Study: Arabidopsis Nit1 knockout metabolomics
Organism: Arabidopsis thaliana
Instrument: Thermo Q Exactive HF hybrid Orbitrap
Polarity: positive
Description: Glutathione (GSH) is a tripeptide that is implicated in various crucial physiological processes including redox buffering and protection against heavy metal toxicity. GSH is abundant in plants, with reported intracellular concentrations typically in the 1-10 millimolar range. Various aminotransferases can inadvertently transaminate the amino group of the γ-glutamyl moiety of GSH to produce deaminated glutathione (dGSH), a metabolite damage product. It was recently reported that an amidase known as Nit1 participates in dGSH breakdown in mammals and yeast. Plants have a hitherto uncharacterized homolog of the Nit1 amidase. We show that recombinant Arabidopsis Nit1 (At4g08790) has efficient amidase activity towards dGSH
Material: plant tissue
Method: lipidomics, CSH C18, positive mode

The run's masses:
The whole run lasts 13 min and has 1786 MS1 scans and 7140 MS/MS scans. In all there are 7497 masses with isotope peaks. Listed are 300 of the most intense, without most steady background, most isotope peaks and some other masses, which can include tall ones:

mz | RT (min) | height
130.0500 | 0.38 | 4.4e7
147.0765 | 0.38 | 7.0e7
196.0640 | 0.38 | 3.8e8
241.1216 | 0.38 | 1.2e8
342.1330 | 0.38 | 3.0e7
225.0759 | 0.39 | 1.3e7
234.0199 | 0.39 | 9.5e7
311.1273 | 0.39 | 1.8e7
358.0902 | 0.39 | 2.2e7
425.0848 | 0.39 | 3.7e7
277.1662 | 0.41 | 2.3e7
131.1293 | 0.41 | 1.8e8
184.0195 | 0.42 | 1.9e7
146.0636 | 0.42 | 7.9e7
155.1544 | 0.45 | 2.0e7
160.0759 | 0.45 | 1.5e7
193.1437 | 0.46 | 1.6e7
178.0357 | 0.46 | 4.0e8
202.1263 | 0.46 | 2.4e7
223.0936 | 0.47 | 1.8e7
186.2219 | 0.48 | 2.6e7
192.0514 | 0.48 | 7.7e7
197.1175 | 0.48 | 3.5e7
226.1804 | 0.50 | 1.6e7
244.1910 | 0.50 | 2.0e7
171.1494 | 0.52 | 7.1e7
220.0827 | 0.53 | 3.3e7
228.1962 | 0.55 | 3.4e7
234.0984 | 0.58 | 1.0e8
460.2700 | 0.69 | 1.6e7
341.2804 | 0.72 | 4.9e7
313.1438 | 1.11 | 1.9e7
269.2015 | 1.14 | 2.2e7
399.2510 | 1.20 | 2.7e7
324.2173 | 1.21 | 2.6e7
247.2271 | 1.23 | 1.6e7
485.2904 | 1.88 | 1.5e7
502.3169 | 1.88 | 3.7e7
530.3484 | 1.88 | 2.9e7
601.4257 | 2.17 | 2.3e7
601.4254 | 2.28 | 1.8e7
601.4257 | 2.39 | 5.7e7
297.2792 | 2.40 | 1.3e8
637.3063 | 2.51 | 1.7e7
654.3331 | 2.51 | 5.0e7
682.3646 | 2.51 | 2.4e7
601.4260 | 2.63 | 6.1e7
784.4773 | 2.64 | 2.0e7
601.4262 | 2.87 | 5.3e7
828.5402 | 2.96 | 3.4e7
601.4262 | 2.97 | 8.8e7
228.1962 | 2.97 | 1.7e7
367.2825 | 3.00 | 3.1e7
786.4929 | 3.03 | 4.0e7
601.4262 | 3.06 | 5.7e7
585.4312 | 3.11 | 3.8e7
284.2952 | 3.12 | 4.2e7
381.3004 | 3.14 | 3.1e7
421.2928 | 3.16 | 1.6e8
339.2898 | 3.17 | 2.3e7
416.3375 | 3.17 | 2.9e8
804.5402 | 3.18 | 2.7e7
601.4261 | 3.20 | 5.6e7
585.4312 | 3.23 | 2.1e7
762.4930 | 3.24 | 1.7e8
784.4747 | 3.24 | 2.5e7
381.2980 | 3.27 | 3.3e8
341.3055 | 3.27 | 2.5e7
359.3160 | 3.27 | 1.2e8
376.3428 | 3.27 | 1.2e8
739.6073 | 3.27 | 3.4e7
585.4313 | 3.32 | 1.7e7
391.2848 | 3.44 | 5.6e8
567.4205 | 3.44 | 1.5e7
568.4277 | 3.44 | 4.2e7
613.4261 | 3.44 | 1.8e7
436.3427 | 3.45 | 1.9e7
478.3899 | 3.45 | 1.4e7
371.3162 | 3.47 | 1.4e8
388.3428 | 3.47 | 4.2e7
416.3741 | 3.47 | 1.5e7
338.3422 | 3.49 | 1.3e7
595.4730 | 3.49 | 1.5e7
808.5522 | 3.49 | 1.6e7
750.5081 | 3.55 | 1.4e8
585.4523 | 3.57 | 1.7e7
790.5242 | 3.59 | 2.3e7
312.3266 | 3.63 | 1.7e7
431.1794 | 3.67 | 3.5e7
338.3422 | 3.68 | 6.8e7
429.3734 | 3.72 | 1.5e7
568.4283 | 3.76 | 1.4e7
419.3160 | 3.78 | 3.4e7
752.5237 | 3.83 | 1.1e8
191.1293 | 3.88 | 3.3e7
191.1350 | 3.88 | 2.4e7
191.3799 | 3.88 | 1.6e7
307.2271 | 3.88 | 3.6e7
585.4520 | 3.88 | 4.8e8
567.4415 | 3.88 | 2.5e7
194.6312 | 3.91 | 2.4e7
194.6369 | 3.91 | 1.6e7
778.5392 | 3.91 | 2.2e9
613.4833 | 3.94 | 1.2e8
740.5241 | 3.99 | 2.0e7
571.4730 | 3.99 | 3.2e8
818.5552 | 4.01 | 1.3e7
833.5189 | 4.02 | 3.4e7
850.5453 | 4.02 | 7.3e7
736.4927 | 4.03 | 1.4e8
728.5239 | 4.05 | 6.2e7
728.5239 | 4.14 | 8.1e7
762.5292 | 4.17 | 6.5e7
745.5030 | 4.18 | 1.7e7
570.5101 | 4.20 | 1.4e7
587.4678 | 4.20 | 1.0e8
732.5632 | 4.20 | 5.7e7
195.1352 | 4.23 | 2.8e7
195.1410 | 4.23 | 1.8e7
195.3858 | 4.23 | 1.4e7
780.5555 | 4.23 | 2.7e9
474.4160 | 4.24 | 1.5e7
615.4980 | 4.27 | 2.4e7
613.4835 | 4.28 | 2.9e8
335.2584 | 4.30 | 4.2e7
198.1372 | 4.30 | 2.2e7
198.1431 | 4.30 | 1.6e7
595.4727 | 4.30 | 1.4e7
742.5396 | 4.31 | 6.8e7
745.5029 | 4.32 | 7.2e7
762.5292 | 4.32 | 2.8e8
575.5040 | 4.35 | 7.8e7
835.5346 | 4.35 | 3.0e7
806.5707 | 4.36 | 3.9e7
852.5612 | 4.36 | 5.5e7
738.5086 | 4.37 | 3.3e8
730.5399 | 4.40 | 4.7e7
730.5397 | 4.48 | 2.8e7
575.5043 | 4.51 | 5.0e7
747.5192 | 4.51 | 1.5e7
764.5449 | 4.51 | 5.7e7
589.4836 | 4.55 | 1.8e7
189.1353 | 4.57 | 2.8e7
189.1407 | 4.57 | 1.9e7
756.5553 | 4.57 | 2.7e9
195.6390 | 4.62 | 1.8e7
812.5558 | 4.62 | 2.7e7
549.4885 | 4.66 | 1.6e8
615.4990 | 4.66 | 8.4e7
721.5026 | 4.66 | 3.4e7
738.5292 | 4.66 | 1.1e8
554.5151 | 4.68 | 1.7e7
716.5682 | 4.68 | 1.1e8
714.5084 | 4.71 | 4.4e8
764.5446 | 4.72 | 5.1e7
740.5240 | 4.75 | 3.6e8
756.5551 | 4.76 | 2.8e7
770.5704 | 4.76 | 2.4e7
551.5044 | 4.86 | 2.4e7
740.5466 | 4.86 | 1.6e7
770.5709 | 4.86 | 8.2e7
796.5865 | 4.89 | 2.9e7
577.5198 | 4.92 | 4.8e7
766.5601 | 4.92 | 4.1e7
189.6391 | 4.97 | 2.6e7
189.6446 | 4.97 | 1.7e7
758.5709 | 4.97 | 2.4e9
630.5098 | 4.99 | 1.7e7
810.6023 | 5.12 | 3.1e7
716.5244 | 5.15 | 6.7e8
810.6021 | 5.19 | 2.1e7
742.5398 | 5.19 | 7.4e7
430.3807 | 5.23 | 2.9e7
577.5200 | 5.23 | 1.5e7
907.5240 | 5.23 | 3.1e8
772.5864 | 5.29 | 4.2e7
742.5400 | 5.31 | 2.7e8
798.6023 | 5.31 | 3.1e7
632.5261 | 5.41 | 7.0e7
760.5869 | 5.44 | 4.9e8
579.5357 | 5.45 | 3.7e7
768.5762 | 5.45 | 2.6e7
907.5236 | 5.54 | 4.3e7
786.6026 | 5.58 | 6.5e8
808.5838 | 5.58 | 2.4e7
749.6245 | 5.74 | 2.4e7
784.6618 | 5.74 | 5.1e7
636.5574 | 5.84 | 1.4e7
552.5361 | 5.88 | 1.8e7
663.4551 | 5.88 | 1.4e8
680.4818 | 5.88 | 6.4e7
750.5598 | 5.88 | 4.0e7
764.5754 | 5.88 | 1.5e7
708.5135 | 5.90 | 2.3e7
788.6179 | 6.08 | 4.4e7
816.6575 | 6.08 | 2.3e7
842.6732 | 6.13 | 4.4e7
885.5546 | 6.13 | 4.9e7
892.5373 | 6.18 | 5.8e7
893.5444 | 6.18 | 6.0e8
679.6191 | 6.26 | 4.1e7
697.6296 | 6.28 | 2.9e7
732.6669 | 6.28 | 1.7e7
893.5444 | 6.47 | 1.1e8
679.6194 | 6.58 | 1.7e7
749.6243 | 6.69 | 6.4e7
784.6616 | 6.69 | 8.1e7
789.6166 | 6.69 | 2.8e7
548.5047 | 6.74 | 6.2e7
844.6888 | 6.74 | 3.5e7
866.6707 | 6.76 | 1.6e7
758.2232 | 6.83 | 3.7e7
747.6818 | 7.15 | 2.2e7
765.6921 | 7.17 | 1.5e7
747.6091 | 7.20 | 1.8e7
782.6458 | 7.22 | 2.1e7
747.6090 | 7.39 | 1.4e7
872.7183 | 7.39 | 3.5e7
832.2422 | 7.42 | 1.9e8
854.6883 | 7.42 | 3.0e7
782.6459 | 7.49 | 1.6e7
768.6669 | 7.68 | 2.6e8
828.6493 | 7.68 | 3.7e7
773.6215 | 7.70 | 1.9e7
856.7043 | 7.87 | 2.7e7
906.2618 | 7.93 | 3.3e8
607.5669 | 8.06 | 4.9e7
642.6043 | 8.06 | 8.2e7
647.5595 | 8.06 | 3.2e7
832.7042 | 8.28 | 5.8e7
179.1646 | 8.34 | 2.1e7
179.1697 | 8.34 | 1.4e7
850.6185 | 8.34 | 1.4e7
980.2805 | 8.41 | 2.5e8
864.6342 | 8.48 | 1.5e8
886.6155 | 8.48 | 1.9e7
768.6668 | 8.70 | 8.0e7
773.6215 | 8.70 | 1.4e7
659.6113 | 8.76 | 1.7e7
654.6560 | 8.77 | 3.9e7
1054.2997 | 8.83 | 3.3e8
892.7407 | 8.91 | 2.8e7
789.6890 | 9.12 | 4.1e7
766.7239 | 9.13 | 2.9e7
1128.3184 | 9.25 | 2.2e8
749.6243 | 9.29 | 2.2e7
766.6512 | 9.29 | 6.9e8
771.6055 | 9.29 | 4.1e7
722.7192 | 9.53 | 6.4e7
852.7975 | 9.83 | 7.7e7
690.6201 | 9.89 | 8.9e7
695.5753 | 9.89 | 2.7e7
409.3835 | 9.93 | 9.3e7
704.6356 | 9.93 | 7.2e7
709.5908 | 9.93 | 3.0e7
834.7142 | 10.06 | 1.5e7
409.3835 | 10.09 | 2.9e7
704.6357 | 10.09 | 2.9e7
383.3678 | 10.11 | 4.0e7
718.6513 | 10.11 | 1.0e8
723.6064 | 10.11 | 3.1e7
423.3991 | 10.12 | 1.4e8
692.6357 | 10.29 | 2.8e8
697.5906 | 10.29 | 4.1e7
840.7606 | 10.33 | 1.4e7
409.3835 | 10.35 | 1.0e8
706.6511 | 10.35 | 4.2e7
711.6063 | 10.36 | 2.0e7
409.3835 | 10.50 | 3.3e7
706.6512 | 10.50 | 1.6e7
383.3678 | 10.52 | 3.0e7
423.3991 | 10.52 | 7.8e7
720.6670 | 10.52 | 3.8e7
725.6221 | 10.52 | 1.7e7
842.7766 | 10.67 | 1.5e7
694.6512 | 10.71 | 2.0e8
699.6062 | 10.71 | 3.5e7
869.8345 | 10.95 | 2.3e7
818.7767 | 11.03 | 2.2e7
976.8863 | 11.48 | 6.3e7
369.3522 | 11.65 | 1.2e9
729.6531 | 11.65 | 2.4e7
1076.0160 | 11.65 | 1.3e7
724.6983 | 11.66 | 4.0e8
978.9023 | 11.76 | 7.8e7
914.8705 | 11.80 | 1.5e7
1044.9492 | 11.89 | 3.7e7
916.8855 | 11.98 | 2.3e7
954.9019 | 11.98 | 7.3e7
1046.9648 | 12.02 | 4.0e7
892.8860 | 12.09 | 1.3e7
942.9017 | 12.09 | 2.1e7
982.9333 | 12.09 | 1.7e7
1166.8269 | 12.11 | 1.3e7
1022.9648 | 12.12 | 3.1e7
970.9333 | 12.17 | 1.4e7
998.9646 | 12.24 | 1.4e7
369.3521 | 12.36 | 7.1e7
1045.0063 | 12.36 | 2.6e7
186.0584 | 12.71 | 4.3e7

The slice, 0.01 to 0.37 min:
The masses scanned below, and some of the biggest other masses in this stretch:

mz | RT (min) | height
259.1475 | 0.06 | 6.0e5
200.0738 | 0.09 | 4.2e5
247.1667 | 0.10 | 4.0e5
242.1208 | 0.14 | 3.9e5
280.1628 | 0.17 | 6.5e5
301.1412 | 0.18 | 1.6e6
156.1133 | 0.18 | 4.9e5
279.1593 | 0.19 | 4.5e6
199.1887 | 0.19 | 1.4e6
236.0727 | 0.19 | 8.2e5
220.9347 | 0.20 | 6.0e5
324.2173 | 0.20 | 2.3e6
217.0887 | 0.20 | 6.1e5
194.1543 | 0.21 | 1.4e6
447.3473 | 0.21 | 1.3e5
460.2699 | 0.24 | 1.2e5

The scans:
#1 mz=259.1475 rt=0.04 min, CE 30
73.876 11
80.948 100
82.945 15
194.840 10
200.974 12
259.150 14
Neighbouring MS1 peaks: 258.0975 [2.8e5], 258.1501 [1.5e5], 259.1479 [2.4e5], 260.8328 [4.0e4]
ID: Best ion formula, uncertain: C12H23N2O2S+. This ion alone may not settle the call.

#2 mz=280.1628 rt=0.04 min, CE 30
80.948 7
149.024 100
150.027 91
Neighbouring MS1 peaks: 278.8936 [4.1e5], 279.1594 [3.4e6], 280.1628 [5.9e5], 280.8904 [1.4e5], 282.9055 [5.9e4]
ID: Likely formula C16H22O4 ([M+H]+, ion C16H23O4+). The selected precursor is its M+1 isotope peak. Confidence 0.71.

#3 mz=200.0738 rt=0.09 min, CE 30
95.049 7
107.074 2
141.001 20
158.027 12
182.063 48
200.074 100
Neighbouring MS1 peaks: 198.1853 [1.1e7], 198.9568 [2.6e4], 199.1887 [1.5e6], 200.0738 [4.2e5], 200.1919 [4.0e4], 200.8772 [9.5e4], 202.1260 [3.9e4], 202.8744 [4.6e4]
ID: Best ion formula, uncertain: C9H14NO2S+. Confidence 0.60.
Annotated peaks:
95.049: C6H7O+
141.001: C6H5O2S+ (C3H9N lost)
158.027: C6H8NO2S+ (C3H6 lost)
182.063: C9H12NOS+ (H2O lost)
200.074: C9H14NO2S+ precursor

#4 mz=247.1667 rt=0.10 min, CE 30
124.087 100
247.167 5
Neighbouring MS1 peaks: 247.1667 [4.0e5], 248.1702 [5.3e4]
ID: Best ion formula, uncertain: C12H19N6+. Confidence 0.74.
Annotated peaks:
124.087: C6H10N3+
247.167: C12H19N6+ precursor

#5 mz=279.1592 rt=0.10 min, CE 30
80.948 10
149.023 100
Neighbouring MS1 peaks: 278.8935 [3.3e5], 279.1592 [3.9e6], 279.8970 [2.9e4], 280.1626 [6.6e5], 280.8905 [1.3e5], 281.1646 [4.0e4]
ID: [M+H]+ of C16H22O4; a weak lead is Dibutyl phthalate, CCCCOC(=O)c1ccccc1C(=O)OCCCC or something close to it. Confidence 0.52.
Annotated peaks:
149.023: C8H5O3+
Ranked candidates for C16H22O4 [M+H]+:
Dibutyl phthalate, CCCCOC(=O)c1ccccc1C(=O)OCCCC, p=0.47
Diisobutyl phthalate, CC(C)COC(=O)c1ccccc1C(=O)OCC(C)C, p=0.06
Octyl hydrogen phthalate, CCCCCCCCOC(=O)c1ccccc1C(=O)O, p=0.04
something else, p=0.43

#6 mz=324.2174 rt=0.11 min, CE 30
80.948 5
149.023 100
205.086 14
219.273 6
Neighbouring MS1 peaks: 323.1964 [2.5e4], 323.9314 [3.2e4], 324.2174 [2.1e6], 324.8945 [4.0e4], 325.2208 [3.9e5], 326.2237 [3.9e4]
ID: Likely formula C18H26O4 ([M+NH4]+, ion C18H30NO4+). Confidence 0.97.
Annotated peaks:
149.023: C8H5O3+
Ranked candidates for C18H26O4 [M+NH4]+:
1-O-butyl 2-O-hexyl benzene-1,2-dicarboxylate, CCCCCCOC(=O)c1ccccc1C(=O)OCCCC, p=0.12
something else, p=0.88

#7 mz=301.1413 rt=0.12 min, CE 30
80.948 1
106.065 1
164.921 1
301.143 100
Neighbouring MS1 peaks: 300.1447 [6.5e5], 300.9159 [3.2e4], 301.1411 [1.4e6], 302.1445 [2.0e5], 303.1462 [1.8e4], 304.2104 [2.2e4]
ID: Composition C16H22NaO4+; not identified further. This ion alone may not settle the call.

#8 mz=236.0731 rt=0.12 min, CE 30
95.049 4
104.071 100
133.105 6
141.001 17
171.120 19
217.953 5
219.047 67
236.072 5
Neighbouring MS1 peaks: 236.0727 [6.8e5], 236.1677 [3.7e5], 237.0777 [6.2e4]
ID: Precursor loses NH3 to 219.047. Low-mass fragments fit 104.071 C4H10NO2+. No confident formula. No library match.

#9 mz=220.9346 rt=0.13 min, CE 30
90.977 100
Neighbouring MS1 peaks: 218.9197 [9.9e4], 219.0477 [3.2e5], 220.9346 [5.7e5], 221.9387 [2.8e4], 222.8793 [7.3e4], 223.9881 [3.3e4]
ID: Reads as inorganic or metal-containing ion. Confidence 0.65.

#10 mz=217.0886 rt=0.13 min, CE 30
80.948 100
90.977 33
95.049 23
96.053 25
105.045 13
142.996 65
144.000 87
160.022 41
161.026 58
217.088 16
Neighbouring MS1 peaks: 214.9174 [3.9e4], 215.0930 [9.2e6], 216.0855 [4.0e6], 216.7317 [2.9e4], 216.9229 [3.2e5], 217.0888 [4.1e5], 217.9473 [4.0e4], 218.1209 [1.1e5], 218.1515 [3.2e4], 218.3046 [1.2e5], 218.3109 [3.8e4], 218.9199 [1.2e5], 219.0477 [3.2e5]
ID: Precursor loses C4H8 to 161.026. Low-mass fragments fit 95.049 C6H7O+. No confident formula. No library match.

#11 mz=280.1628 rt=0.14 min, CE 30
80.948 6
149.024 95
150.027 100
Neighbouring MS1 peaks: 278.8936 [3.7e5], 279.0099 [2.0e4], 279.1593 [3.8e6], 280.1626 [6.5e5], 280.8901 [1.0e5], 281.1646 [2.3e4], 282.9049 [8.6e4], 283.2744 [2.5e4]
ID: Composition C16H23O4+; not identified further. The selected precursor is its M+1 isotope peak.

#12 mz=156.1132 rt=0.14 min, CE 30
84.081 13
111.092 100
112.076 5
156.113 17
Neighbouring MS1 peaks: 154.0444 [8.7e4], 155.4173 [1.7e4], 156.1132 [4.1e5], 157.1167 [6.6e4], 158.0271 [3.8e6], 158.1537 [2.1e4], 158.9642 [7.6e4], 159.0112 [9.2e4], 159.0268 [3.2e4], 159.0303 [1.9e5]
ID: Likely formula C7H13N3O ([M+H]+, ion C7H14N3O+). Confidence 0.71.
Annotated peaks:
84.081: C5H10N+ (C2H4N2O lost)
111.092: C6H11N2+ (CH3NO lost)
112.076: C6H10NO+ (CH4N2 lost)
156.113: C7H14N3O+ precursor

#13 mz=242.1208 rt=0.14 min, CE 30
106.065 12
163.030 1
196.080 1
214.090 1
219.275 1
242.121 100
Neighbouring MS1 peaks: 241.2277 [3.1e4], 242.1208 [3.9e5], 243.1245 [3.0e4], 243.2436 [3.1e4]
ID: Likely formula C12H19NO2S ([M+H]+, ion C12H20NO2S+). This scan alone may not settle the call. Confidence 0.70.
Annotated peaks:
106.065: C7H8N+
196.080: C10H14NOS+ (C2H6O lost)
214.090: C10H16NO2S+ (C2H4 lost)
242.121: C12H20NO2S+ precursor

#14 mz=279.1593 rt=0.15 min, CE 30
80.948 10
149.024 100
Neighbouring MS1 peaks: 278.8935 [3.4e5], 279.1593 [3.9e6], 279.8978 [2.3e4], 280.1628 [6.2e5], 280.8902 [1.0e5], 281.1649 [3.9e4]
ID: Likely formula C16H22O4 ([M+H]+, ion C16H23O4+). Confidence 1.00.
Annotated peaks:
149.024: C8H5O3+

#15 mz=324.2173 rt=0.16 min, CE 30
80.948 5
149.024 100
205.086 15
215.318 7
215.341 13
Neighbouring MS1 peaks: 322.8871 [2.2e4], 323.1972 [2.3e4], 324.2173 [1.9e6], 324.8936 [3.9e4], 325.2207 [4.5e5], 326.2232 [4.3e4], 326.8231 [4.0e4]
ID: Likely formula C18H26O4 ([M+NH4]+, ion C18H30NO4+). Confidence 0.98.
Annotated peaks:
149.024: C8H5O3+
Ranked candidates for C18H26O4 [M+NH4]+:
1-O-butyl 2-O-hexyl benzene-1,2-dicarboxylate, CCCCCCOC(=O)c1ccccc1C(=O)OCCCC, p=0.12
something else, p=0.88

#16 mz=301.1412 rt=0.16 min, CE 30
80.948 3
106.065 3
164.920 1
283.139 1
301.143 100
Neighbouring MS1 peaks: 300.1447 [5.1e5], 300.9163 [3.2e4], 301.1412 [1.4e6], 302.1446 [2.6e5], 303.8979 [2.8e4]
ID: Composition C16H22NaO4+; not identified further. This ion alone may not settle the call.

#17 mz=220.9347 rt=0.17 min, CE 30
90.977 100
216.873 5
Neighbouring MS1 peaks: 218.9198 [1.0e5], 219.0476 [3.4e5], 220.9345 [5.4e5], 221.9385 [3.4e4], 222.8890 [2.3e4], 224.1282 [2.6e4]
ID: Reads as inorganic or metal-containing ion. Confidence 0.65.

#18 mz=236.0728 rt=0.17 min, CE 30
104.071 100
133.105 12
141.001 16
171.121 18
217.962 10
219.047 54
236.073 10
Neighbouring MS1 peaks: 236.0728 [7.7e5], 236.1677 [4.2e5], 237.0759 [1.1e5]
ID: Precursor loses NH3 to 219.047. Low-mass fragments fit 104.071 C4H10NO2+. No confident formula. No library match.

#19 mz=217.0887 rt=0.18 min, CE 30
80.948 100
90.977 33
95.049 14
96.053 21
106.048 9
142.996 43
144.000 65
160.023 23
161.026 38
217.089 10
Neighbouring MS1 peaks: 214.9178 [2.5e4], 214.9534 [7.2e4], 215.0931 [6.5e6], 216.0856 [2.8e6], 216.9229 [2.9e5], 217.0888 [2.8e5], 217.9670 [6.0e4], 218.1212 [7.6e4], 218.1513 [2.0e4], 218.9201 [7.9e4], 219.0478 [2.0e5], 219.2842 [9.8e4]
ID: Precursor loses C4H8 to 161.026. Low-mass fragments fit 95.049 C6H7O+. No confident formula. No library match. The spectrum may be mixed.

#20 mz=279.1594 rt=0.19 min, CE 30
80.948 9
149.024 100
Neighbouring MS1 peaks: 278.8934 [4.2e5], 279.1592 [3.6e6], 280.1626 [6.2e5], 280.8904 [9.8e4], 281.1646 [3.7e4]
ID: Likely formula C16H22O4 ([M+H]+, ion C16H23O4+). Confidence 0.77. Likely class: Benzene and substituted derivatives.
Annotated peaks:
149.024: C8H5O3+
Ranked candidates for C16H22O4 [M+H]+:
Dibutyl phthalate, CCCCOC(=O)c1ccccc1C(=O)OCCCC, p=0.41
Diisobutyl phthalate, CC(C)COC(=O)c1ccccc1C(=O)OCC(C)C, p=0.04
Octyl hydrogen phthalate, CCCCCCCCOC(=O)c1ccccc1C(=O)O, p=0.03
something else, p=0.52

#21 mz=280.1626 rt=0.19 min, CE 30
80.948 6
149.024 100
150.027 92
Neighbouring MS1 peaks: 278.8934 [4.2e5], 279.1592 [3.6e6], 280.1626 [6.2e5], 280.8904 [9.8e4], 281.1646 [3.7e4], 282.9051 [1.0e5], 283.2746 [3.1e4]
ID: Likely formula C16H22O4 ([M+H]+, ion C16H23O4+). Confidence 0.71. Likely class: Benzene and substituted derivatives. The selected precursor is its M+1 isotope peak.

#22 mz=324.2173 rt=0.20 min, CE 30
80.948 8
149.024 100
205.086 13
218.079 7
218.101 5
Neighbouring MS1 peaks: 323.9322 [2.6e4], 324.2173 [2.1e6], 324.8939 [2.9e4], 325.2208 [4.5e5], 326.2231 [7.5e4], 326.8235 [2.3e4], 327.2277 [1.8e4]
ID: Likely formula C18H26O4 ([M+NH4]+, ion C18H30NO4+). Confidence 0.98. Likely class: Benzene and substituted derivatives.
Annotated peaks:
149.024: C8H5O3+
Ranked candidates for C18H26O4 [M+NH4]+:
1-O-butyl 2-O-hexyl benzene-1,2-dicarboxylate, CCCCCCOC(=O)c1ccccc1C(=O)OCCCC, p=0.12
something else, p=0.88

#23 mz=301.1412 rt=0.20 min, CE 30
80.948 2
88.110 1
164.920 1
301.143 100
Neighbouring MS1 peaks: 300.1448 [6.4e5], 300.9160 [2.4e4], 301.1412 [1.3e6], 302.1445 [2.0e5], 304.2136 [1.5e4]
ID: Composition C16H22NaO4+; not identified further. This ion alone may not settle the call.

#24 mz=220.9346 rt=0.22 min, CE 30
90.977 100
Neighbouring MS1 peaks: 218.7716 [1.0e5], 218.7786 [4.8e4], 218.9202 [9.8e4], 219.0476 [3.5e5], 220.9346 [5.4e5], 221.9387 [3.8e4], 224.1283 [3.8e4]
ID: Reads as inorganic or metal-containing ion. Confidence 0.65.

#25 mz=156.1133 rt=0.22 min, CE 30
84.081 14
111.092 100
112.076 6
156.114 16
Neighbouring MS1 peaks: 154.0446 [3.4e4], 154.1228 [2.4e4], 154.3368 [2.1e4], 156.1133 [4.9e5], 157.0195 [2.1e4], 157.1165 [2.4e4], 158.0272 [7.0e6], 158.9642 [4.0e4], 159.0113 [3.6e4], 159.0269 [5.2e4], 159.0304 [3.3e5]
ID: Likely formula C7H13N3O ([M+H]+, ion C7H14N3O+). Confidence 0.71.
Annotated peaks:
84.081: C5H10N+ (C2H4N2O lost)
111.092: C6H11N2+ (CH3NO lost)
112.076: C6H10NO+ (CH4N2 lost)
156.114: C7H14N3O+ precursor

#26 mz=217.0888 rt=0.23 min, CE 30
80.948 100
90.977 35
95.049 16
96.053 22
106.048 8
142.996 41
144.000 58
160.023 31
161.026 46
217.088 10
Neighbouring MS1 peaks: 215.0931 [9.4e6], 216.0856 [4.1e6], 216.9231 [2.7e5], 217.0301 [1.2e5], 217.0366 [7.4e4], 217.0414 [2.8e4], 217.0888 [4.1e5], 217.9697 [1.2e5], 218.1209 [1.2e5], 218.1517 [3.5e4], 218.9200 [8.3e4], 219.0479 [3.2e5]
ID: Precursor loses C4H8 to 161.026. Low-mass fragments fit 95.049 C6H7O+. No confident formula. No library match. The spectrum may be mixed.

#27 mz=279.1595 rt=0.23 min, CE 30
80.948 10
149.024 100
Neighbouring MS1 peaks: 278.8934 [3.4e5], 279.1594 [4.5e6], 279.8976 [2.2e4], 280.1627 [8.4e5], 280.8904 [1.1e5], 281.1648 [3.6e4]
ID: [M+H]+ of C16H22O4; a weak lead is Dibutyl phthalate, CCCCOC(=O)c1ccccc1C(=O)OCCCC or something close to it. Confidence 0.52.
Annotated peaks:
149.024: C8H5O3+
Ranked candidates for C16H22O4 [M+H]+:
Dibutyl phthalate, CCCCOC(=O)c1ccccc1C(=O)OCCCC, p=0.47
Diisobutyl phthalate, CC(C)COC(=O)c1ccccc1C(=O)OCC(C)C, p=0.03
something else, p=0.50

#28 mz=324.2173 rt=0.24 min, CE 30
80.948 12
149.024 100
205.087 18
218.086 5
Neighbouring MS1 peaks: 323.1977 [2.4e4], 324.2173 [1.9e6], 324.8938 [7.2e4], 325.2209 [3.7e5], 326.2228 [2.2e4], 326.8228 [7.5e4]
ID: Likely formula C18H26O4 ([M+NH4]+, ion C18H30NO4+). Confidence 0.98.
Annotated peaks:
149.024: C8H5O3+
Ranked candidates for C18H26O4 [M+NH4]+:
1-O-butyl 2-O-hexyl benzene-1,2-dicarboxylate, CCCCCCOC(=O)c1ccccc1C(=O)OCCCC, p=0.12
something else, p=0.88

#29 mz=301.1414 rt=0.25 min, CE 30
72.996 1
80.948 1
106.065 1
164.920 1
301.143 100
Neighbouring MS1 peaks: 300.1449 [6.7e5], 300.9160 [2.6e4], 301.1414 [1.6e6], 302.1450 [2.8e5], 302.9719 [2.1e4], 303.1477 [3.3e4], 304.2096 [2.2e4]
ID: Composition C16H22NaO4+; not identified further. This ion alone may not settle the call.

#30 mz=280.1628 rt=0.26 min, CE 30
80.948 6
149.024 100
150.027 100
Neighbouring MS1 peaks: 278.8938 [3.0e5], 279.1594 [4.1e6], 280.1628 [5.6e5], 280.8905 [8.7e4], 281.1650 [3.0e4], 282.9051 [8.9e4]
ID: Composition C16H23O4+; not identified further. The selected precursor is its M+1 isotope peak. Confidence 0.98.

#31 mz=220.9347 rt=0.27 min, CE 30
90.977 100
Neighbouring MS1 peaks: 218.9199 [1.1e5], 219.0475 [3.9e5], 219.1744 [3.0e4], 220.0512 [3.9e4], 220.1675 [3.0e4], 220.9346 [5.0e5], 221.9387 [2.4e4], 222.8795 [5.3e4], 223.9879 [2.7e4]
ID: Reads as inorganic or metal-containing ion. This scan alone may not settle the call. Confidence 0.78.

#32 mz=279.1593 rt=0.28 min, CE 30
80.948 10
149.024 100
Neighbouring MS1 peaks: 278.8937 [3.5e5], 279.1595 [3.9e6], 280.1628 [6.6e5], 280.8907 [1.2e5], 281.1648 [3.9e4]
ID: Likely formula C16H22O4 ([M+H]+, ion C16H23O4+). Confidence 1.00.
Annotated peaks:
149.024: C8H5O3+

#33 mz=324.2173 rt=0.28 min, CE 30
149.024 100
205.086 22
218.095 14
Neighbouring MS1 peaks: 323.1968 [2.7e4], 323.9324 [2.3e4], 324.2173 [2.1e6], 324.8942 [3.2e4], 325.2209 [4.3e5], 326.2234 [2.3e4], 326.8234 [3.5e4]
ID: [M+NH4]+ of C18H26O4; probably Dipentyl phthalate, CCCCCOC(=O)c1ccccc1C(=O)OCCCCC or a near isomer. Confidence 0.82. Likely class: Benzene and substituted derivatives.
Annotated peaks:
149.024: C8H5O3+

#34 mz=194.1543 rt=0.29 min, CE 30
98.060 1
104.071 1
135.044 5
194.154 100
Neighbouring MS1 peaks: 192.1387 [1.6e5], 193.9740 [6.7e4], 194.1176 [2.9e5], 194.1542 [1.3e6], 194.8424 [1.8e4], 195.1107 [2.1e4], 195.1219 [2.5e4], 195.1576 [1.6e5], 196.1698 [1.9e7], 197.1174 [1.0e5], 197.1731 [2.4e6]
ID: Composition C12H20NO+; not identified further. This ion alone may not settle the call.

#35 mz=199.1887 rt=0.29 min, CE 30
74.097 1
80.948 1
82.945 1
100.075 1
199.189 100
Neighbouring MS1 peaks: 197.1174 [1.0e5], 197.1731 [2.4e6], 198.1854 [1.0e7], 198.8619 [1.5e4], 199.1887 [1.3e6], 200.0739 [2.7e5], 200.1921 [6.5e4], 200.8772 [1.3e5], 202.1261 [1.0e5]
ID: Best ion formula, uncertain: C12H24NO+. The selected precursor is its M+1 isotope peak. Confidence 0.68.

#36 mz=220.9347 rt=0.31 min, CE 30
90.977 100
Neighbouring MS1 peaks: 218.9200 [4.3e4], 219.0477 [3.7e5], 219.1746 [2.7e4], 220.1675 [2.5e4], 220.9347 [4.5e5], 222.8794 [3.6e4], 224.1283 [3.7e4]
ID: Reads as inorganic or metal-containing ion. Confidence 0.65.

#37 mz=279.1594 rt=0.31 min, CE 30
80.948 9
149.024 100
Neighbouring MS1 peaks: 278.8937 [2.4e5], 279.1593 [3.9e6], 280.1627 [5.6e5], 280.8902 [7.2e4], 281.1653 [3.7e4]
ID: [M+H]+ of C16H22O4; a weak lead is Dibutyl phthalate, CCCCOC(=O)c1ccccc1C(=O)OCCCC or something close to it. Confidence 0.52. Likely class: Benzene and substituted derivatives.
Annotated peaks:
149.024: C8H5O3+
Ranked candidates for C16H22O4 [M+H]+:
Dibutyl phthalate, CCCCOC(=O)c1ccccc1C(=O)OCCCC, p=0.41
Diisobutyl phthalate, CC(C)COC(=O)c1ccccc1C(=O)OCC(C)C, p=0.06
Octyl hydrogen phthalate, CCCCCCCCOC(=O)c1ccccc1C(=O)O, p=0.04
something else, p=0.49

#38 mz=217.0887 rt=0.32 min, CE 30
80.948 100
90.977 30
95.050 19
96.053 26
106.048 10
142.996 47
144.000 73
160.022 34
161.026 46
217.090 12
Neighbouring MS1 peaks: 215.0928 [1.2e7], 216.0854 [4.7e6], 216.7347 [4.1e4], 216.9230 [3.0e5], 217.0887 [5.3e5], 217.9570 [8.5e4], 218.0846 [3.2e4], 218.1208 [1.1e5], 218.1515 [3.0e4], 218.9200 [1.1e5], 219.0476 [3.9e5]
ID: Precursor loses C4H8 to 161.026. Low-mass fragments fit 95.050 C6H7O+. No confident formula. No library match.

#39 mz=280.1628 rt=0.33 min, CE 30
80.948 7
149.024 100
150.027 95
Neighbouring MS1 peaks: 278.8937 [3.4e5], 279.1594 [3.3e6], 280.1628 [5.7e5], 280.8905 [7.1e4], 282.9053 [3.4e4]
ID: Composition C16H23O4+; not identified further. Confidence 0.98. Likely class: Benzene and substituted derivatives. The selected precursor is its M+1 isotope peak.

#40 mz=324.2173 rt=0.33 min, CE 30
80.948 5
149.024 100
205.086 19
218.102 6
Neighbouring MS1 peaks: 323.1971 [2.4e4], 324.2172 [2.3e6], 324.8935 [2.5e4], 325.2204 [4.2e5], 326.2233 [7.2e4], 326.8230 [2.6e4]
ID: Likely formula C18H26O4 ([M+NH4]+, ion C18H30NO4+). Confidence 0.98.
Annotated peaks:
149.024: C8H5O3+
Ranked candidates for C18H26O4 [M+NH4]+:
1-O-butyl 2-O-hexyl benzene-1,2-dicarboxylate, CCCCCCOC(=O)c1ccccc1C(=O)OCCCC, p=0.12
something else, p=0.88

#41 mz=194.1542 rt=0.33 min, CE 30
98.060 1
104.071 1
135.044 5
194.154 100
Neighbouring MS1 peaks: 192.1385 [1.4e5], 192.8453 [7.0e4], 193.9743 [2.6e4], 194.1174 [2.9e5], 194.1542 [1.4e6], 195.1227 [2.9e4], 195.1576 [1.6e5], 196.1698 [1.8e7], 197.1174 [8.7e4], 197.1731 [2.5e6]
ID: Composition C12H20NO+; not identified further. This ion alone may not settle the call.

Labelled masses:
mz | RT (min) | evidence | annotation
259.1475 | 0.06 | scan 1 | tentatively C12H23N2O2S+
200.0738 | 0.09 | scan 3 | tentatively C9H14NO2S+
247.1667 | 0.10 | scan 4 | tentatively C12H19N6+
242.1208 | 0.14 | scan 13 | probably C12H19NO2S [M+H]+
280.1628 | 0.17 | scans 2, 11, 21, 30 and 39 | perhaps an isotope peak of C16H23O4+
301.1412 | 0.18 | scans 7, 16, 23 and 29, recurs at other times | probably C16H22NaO4+ (perhaps background, or a peak's tail)
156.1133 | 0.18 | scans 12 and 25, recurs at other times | probably C7H13N3O [M+H]+ (perhaps background, or a peak's tail)
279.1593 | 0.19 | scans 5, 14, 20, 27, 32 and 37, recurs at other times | tentatively Dibutyl phthalate or an isomer, C16H22O4 [M+H]+, usually a lab contaminant (perhaps background, or a peak's tail)
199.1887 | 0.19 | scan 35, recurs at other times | perhaps an isotope peak of C12H24NO+ (perhaps background, or a peak's tail)
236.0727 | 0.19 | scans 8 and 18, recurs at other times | unknown (perhaps background, or a peak's tail)
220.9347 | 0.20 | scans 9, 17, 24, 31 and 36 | probably an inorganic or metal-containing ion
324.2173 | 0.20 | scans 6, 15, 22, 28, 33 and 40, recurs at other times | likely Dipentyl phthalate or an isomer, C18H26O4 [M+NH4]+, usually a lab contaminant (perhaps background, or a peak's tail)
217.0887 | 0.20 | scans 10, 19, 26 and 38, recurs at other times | unknown (perhaps background, or a peak's tail)
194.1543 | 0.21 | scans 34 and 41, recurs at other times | probably C12H20NO+ (perhaps background, or a peak's tail)
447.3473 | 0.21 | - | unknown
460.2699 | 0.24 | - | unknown